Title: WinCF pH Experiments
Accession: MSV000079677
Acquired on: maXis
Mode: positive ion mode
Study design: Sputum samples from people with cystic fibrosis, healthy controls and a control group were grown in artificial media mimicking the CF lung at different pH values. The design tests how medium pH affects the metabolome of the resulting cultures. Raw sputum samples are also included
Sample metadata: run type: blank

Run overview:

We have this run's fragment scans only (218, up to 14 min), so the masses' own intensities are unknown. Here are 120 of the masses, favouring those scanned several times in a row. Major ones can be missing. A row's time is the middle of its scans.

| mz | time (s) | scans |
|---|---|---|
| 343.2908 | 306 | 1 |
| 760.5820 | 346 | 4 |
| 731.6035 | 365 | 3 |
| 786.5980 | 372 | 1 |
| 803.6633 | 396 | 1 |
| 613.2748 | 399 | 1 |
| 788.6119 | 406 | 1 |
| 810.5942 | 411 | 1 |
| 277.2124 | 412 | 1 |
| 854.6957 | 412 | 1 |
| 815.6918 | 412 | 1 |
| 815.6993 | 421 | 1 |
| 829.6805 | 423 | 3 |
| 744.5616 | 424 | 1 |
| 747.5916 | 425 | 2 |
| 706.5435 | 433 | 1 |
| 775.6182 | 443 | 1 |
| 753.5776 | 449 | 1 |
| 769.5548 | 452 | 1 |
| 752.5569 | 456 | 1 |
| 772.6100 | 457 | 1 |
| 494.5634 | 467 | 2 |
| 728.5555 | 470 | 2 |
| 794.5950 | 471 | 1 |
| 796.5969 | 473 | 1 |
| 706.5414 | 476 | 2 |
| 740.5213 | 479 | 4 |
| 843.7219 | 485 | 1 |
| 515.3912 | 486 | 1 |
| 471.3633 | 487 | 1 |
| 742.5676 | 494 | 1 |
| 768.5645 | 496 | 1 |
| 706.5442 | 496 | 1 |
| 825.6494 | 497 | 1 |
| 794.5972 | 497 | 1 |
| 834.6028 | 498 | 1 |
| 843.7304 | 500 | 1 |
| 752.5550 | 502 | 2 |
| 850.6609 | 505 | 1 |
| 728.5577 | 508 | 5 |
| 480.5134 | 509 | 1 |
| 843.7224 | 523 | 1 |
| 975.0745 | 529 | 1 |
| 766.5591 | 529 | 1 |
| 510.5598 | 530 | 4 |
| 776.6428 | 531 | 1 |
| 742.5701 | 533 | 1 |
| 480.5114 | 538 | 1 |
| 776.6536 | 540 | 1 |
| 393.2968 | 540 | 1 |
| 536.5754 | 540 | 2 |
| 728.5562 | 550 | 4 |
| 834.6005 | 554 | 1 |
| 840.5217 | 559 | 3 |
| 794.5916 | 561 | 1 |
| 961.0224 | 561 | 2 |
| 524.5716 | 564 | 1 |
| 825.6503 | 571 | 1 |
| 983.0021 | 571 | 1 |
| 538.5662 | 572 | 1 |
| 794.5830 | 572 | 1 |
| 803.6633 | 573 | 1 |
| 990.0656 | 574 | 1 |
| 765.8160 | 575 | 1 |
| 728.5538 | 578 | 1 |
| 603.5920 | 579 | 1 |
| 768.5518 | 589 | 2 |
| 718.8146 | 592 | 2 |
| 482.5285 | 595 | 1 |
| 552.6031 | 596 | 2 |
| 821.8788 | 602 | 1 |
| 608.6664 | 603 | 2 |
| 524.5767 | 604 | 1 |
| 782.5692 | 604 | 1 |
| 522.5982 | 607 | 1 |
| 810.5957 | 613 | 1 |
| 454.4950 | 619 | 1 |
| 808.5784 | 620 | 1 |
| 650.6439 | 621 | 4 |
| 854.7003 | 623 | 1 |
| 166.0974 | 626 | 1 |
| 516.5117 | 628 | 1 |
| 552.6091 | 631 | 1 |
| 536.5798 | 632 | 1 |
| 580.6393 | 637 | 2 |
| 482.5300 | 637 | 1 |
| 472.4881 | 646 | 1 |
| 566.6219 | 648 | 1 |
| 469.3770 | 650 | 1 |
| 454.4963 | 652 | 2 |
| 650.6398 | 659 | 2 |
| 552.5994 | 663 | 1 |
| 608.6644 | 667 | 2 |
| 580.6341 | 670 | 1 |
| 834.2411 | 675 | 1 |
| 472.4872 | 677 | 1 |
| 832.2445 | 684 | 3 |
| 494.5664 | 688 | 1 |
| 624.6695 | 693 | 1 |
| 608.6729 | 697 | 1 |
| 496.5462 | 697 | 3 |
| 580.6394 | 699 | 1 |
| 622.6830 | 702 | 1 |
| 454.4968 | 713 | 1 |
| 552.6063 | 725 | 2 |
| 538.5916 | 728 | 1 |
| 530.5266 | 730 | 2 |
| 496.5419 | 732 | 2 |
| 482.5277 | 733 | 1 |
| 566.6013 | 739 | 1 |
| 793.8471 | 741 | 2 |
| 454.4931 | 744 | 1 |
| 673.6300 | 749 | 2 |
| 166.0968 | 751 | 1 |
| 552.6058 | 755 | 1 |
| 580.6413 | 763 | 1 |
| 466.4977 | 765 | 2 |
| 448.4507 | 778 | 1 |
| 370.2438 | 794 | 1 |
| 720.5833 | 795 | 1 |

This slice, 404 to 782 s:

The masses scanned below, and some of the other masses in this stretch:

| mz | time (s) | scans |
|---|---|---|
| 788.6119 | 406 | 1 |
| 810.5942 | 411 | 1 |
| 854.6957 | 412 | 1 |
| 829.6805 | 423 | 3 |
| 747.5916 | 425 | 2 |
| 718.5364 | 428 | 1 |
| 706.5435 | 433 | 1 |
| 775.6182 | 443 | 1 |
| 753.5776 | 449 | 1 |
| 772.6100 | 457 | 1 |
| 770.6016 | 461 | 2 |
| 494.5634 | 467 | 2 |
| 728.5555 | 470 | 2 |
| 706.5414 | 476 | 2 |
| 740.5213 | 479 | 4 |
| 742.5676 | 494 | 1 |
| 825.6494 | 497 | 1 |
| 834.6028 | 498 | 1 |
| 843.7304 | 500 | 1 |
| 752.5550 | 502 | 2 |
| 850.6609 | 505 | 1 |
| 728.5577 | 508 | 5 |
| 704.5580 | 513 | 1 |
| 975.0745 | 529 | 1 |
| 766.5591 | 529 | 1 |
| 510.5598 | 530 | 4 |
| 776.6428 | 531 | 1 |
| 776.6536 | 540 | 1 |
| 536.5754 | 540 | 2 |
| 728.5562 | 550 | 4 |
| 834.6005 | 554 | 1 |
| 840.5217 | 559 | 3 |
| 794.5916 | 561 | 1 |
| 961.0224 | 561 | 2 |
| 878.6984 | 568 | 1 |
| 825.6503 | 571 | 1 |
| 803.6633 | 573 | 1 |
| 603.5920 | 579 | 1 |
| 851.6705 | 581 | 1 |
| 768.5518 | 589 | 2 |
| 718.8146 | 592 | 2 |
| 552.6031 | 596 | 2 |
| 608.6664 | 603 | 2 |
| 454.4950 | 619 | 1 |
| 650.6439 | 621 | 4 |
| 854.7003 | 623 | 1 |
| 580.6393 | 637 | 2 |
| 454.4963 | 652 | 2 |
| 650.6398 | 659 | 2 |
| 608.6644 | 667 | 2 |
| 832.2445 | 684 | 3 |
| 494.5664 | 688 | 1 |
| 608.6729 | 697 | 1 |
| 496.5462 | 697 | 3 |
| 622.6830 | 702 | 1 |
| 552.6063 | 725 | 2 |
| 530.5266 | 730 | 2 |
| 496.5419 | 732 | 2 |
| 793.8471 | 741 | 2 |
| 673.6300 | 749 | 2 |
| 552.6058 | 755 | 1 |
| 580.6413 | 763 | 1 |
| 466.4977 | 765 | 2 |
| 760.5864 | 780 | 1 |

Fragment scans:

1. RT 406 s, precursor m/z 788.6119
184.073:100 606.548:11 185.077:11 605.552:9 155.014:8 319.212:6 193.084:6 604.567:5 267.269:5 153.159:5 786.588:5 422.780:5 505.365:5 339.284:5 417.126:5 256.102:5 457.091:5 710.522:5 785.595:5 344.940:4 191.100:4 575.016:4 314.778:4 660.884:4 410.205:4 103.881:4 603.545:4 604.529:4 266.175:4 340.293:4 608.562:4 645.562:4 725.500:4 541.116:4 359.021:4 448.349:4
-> [M+H]+ of PC 36:1, C44H86NO8P (rule-based lipid annotation). Only the total of carbons and double bonds is known.
Annotated peaks:
267.269 C18H35O+
505.365 C27H54O6P+
604.567 C39H74NO3+

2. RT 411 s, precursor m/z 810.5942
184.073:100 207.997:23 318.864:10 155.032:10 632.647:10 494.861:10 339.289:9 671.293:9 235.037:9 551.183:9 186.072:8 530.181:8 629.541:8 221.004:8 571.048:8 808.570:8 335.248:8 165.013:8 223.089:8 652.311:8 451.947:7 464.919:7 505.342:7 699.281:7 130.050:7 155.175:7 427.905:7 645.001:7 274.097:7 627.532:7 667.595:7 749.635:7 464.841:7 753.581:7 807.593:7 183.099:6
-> Elutes with scan 1, and the two masses fit one molecule, C44H86NO8P, as [M+H]+ there and [M+Na]+ here. That would make the ion C44H86NNaO8P+.
Annotated peaks:
130.050 C5H8NO3+
155.032 C5H8NaO4+
183.099 C8H16NaO3+
186.072 C6H13NNaO4+
207.997 C3H8NNaO6P+
339.289 C21H39O3+
505.342 C28H51NaO4P+

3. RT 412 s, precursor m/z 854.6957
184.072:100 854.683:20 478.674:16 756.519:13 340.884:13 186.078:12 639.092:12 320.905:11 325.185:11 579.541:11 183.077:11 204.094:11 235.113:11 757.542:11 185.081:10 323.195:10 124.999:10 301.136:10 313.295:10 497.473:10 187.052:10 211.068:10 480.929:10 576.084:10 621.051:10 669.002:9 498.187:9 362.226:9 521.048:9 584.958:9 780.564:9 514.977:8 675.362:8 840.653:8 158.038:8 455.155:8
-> ether phosphatidylcholine; PC O-42:3; C50H96NO7P; [M+H]+.
Annotated peaks:
124.999 C2H6O4P+
183.077 C6H16O4P+
185.081 C9H13O4+
187.052 C8H12O3P+
497.473 C35H61O+

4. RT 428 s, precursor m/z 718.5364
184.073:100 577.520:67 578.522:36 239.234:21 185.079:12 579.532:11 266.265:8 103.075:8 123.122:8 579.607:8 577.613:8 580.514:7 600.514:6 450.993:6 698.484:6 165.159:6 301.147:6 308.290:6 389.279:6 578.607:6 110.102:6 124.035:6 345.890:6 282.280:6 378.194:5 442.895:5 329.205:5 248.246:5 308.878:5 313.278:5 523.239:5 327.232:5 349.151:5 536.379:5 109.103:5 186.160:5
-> Ion formula C39H77NO8P+; adduct and structure open. (p = 1.00). Likely class: Glycerophospholipids.
Annotated peaks:
103.075 C5H11O2+
282.280 C18H36NO+
327.232 C22H31O2+
389.279 C21H42O4P+
577.520 C37H69O4+
579.532 C37H71O4+
600.514 C35H71NO4P+

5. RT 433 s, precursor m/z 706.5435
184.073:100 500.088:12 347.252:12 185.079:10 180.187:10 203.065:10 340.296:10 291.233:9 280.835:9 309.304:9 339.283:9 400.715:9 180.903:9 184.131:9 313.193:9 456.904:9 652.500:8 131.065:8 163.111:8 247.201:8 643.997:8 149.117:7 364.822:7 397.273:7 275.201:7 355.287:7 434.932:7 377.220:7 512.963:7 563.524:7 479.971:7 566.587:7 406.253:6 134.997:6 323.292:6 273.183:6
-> A weak lead: PC 30:0, C38H76NO8P, [M+H]+. A better scan would help confirm this. (p = 0.59).
Annotated peaks:
149.117 C7H17O3+
163.111 C11H15O+
273.183 C18H25O2+
275.201 C18H27O2+
291.233 C19H31O2+
397.273 C19H42O6P+
566.587 C37H76NO2+

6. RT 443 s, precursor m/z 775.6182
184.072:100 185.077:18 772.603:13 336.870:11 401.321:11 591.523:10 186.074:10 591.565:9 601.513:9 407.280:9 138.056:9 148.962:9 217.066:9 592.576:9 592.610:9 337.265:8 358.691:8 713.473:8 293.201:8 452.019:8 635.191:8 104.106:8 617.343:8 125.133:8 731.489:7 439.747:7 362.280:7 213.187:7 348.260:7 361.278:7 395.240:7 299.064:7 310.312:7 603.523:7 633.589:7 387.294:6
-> Small ions: 138.056 C7H8NO2+, 125.133 C9H17+, 104.106 C5H14NO+.

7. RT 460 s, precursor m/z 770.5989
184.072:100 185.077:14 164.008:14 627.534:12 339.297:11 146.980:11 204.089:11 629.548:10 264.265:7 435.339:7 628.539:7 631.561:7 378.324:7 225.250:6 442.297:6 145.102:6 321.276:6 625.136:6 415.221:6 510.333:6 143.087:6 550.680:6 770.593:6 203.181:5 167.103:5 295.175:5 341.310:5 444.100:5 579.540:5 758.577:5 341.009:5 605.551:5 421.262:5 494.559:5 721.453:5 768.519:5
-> Best ion formula, uncertain: C42H86NNaO7P+. This ion alone may not settle the call. (p = 0.56).
Annotated peaks:
145.102 C11H13+
164.008 C2H8NNaO4P+
167.103 C8H16NaO2+
264.265 C16H35NNa+
321.276 C19H38NaO2+

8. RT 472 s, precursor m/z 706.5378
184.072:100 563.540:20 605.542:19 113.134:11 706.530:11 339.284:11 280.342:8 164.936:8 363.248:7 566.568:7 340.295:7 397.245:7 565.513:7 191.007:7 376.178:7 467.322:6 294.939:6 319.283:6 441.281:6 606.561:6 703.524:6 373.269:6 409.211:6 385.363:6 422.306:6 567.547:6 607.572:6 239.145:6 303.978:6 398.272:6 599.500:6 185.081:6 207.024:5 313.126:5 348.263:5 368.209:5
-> Best ion formula, uncertain: C38H77NO8P+. (p = 0.74).
Annotated peaks:
185.081 C9H13O4+
319.283 C18H39O4+
563.540 C37H71O3+
606.561 C35H77NO4P+ (loss of C3O4)
706.530 C38H77NO8P+ precursor

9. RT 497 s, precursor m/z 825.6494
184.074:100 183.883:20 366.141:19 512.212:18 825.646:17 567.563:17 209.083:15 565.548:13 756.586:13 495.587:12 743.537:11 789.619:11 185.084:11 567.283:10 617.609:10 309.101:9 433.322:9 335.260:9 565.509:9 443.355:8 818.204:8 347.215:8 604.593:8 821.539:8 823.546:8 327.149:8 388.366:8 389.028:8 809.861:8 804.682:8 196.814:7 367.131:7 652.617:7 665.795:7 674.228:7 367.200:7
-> Best ion formula, uncertain: C47H90N2O7P+. (p = 0.74).
Annotated peaks:
756.586 C43H83NO7P+ (loss of C4H7N)
825.646 C47H90N2O7P+ precursor

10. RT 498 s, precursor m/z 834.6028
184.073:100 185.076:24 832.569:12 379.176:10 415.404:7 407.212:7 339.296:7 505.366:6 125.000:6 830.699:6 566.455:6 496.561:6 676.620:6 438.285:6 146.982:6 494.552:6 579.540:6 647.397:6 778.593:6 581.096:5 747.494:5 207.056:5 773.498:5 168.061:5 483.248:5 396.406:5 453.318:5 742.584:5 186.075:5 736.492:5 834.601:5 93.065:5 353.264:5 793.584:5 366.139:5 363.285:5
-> Likely formula C48H84NO8P ([M+H]+, ion C48H85NO8P+). (p = 0.85). Likely class: Glycerophospholipids.
Annotated peaks:
125.000 C2H6O4P+
483.248 C25H40O7P+
505.366 C27H54O6P+
676.620 C43H82NO4+
736.492 C41H71NO8P+ (loss of C7H14)
747.494 C43H72O8P+ (loss of C5H13N)
834.601 C48H85NO8P+ precursor

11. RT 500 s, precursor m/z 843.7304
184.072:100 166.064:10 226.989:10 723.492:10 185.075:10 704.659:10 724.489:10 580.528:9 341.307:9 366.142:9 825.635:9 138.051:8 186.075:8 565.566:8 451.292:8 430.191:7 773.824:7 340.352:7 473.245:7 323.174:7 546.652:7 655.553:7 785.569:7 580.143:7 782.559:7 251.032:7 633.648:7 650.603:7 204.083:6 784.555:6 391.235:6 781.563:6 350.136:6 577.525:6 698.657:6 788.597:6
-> Level 3: SM 44:1;O2 | C49H99N2O6P | [M+H]+.
Annotated peaks:
166.064 C12H8N+
391.235 C18H36N2O5P+
565.566 C36H73N2O2+
655.553 C38H76N2O4P+
698.657 C43H89NO3P+

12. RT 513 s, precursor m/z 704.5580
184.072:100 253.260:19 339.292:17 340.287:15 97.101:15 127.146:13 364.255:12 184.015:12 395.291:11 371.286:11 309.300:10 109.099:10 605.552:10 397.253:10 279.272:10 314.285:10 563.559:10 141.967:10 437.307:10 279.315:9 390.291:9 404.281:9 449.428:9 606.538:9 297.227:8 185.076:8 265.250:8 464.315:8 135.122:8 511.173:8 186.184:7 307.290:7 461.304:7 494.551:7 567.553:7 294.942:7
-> Lipid: PC O-31:1 (C39H78NO7P, [M+H]+). Only the total of carbons and double bonds is known.
Annotated peaks:
97.101 C7H13+
184.015 C7H7NO3P+
314.285 C22H36N+
339.292 C24H37N+•
395.291 C20H44O5P+
461.304 C24H46O6P+
464.315 C23H47NO6P+
605.552 C39H73O4+

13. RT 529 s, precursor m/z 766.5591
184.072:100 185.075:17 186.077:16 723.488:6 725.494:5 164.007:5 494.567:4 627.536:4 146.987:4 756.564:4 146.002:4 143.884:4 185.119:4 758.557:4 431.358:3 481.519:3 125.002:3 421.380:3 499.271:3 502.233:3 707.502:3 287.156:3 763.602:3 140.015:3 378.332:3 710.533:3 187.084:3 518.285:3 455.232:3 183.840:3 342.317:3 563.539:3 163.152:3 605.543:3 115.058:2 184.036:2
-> Probably PC 32:0;O2, C40H80NO10P, as [M+H]+. (p = 0.74).
Annotated peaks:
494.567 C34H72N+

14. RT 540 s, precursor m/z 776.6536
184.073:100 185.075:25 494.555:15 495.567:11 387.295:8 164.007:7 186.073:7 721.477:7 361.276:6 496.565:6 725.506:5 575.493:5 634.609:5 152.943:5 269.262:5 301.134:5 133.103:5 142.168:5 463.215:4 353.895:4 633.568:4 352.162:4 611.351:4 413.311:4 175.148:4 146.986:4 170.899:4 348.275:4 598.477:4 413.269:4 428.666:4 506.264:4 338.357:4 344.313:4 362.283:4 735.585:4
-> Probably PC O-36:0, C44H90NO7P, as [M+H]+. (p = 0.74).
Annotated peaks:
175.148 C13H19+
634.609 C41H80NO3+

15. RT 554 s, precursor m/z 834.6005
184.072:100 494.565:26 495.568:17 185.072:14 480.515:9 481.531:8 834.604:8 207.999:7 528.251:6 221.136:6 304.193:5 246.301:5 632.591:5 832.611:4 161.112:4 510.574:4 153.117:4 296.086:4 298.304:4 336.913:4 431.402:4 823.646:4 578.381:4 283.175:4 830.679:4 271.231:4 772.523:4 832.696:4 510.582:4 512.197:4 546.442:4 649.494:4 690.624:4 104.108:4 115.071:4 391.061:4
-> Fragments are those of a phosphatidylcholine. Mass fits PC 40:6, C48H84NO8P, as [M+H]+. Only the total of carbons and double bonds is known.
Annotated peaks:
207.999 C5H7NO6P+
480.515 C32H66NO+
481.531 C33H69O+
494.565 C34H72N+
578.381 C29H57NO8P+
834.604 C48H85NO8P+ precursor

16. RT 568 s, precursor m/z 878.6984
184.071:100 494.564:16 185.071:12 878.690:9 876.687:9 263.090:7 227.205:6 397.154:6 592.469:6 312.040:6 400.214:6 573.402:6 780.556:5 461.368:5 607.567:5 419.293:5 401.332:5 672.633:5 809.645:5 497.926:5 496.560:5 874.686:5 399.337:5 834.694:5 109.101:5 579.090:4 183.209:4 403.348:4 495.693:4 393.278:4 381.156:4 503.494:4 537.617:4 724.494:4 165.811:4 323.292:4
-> Best ion formula, uncertain: C52H97NO7P+.

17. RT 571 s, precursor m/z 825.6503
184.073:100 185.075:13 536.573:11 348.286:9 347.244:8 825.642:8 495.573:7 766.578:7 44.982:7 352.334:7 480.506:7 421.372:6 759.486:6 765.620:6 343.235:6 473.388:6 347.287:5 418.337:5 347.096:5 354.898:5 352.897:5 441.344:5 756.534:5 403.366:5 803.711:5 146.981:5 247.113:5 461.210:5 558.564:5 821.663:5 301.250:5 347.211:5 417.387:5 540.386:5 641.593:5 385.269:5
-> Best ion formula, uncertain: C47H90N2O7P+.
Annotated peaks:
247.113 C18H15O+
301.250 C16H33N2O3+
343.235 C14H36N2O5P+
441.344 C21H50N2O5P+
536.573 C36H74NO+
766.578 C44H81NO7P+ (loss of C3H9N)
825.642 C47H90N2O7P+ precursor

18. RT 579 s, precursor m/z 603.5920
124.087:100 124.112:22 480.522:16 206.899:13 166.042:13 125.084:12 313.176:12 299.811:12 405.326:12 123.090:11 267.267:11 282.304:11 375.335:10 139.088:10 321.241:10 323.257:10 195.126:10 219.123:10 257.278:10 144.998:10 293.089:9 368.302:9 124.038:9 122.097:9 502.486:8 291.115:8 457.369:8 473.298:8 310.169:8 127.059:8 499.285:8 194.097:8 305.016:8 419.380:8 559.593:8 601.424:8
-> Small ions: 124.112 C8H14N+, 122.097 C8H12N+.

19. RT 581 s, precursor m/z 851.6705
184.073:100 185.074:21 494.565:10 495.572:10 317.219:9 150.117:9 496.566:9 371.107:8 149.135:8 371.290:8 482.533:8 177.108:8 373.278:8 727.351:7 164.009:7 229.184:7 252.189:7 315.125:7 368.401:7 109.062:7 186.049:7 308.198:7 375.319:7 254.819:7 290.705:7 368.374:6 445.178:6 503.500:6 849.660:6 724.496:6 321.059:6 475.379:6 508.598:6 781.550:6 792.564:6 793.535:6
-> A weak lead: PC O-42:5, C50H92NO7P, [M+H]+. The selected precursor is its M+1 isotope peak. (p = 0.66)

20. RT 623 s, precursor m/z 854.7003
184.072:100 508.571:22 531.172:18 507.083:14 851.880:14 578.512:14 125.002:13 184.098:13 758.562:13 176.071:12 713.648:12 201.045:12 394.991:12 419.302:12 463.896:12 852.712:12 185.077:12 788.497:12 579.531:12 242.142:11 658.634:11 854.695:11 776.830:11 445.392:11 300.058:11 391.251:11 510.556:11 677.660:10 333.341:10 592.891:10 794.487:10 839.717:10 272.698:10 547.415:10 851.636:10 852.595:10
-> Level 3: PC O-42:3 | C50H96NO7P | [M+H]+.
Annotated peaks:
176.071 C10H10NO2+
184.098 C9H14NO3+
445.392 C29H51NO2+•
578.512 C36H68NO4+
579.531 C37H71O4+
677.660 C48H85O+
854.695 C50H97NO7P+ precursor

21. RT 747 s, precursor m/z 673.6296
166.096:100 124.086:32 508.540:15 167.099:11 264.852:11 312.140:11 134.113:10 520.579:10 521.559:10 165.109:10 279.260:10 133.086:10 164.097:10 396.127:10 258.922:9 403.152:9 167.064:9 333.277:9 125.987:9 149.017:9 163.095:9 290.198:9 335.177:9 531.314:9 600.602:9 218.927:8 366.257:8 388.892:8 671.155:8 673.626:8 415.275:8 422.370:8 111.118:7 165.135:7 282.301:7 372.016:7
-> Small ions: 124.086 C6H10N3+, 111.118 C8H15+.

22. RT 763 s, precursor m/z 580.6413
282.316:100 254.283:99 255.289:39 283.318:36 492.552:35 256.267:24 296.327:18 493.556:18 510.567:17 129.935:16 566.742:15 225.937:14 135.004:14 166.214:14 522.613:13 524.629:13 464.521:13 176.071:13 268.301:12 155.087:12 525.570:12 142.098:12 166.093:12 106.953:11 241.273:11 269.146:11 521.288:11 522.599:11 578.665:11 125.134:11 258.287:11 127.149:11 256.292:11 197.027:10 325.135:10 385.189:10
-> Best ion formula, uncertain: C39H82NO+. A better scan would help confirm this.

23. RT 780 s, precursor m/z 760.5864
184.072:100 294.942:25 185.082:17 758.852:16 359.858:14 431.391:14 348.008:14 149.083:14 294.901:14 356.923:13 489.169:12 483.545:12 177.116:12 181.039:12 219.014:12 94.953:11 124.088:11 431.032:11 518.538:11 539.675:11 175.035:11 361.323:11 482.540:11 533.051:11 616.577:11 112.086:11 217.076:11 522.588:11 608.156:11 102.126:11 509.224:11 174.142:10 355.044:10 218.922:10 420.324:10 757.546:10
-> Fragments are those of a phosphatidylcholine. Mass fits PC 34:1, C42H82NO8P, as [M+H]+. Sum composition; the individual chains are not resolved.
Annotated peaks:
94.953 O4P+
149.083 C9H11NO+•
185.082 C9H13O4+
420.324 C22H47NO4P+
616.577 C37H79NO3P+

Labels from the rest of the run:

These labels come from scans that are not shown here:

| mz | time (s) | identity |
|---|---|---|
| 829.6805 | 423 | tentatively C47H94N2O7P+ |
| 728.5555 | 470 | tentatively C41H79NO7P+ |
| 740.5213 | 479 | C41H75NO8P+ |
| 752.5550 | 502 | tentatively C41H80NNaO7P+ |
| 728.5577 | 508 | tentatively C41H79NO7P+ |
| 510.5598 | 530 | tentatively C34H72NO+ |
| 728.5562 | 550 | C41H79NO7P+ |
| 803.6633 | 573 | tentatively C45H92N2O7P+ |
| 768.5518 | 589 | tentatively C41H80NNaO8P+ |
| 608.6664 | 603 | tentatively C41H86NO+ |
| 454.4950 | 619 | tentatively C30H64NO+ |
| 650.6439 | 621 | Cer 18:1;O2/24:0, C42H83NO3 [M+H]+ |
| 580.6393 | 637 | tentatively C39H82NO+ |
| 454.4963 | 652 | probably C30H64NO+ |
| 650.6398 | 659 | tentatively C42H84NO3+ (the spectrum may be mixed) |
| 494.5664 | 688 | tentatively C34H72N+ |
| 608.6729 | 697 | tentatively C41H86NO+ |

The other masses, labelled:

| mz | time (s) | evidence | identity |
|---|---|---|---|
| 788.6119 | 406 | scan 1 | PC 36:1, C44H86NO8P [M+H]+ |
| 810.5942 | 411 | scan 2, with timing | probably [M+Na]+ of the molecule that gives 788.6119 (PC 36:1) |
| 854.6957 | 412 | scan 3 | PC O-42:3, C50H96NO7P [M+H]+ |
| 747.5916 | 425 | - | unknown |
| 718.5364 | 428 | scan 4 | C39H77NO8P+ |
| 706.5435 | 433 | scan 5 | tentatively PC 30:0, C38H76NO8P [M+H]+ |
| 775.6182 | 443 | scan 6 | unknown |
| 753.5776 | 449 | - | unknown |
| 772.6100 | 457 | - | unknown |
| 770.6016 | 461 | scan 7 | tentatively C42H86NNaO7P+ |
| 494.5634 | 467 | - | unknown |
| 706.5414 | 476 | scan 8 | tentatively C38H77NO8P+ |
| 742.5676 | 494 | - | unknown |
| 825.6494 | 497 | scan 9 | tentatively C47H90N2O7P+ |
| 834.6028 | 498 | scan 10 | probably C48H84NO8P [M+H]+ |
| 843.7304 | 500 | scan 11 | SM 44:1;O2, C49H99N2O6P [M+H]+ |
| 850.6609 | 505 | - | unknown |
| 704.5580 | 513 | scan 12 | PC O-31:1, C39H78NO7P [M+H]+ |
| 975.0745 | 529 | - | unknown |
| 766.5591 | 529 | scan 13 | likely PC 32:0;O2, C40H80NO10P [M+H]+ |
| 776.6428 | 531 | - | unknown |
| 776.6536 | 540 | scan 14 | likely PC O-36:0, C44H90NO7P [M+H]+ |
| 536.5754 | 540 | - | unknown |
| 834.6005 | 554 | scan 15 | PC 40:6, C48H84NO8P [M+H]+ |
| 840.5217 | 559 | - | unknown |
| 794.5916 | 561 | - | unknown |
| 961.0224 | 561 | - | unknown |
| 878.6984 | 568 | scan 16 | tentatively C52H97NO7P+ |
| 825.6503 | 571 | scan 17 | tentatively C47H90N2O7P+ |
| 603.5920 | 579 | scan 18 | unknown |
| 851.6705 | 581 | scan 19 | perhaps an isotope peak of C50H93NO7P+ |
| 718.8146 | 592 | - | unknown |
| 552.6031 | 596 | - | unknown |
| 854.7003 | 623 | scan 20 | PC O-42:3, C50H96NO7P [M+H]+ |
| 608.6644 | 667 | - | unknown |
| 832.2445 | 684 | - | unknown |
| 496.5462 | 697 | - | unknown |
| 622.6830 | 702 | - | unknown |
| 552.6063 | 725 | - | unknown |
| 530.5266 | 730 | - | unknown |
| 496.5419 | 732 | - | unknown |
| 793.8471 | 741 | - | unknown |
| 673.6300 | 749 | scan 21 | unknown |
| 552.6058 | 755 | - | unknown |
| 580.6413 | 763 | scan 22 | tentatively C39H82NO+ |
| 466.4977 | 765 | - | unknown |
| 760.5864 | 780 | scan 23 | PC 34:1, C42H82NO8P [M+H]+ |

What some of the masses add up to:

- At 406 s, 2 masses probably come from one molecule, PC 36:1 (C44H86NO8P): 788.6119 [M+H]+ and 810.5942 [M+Na]+.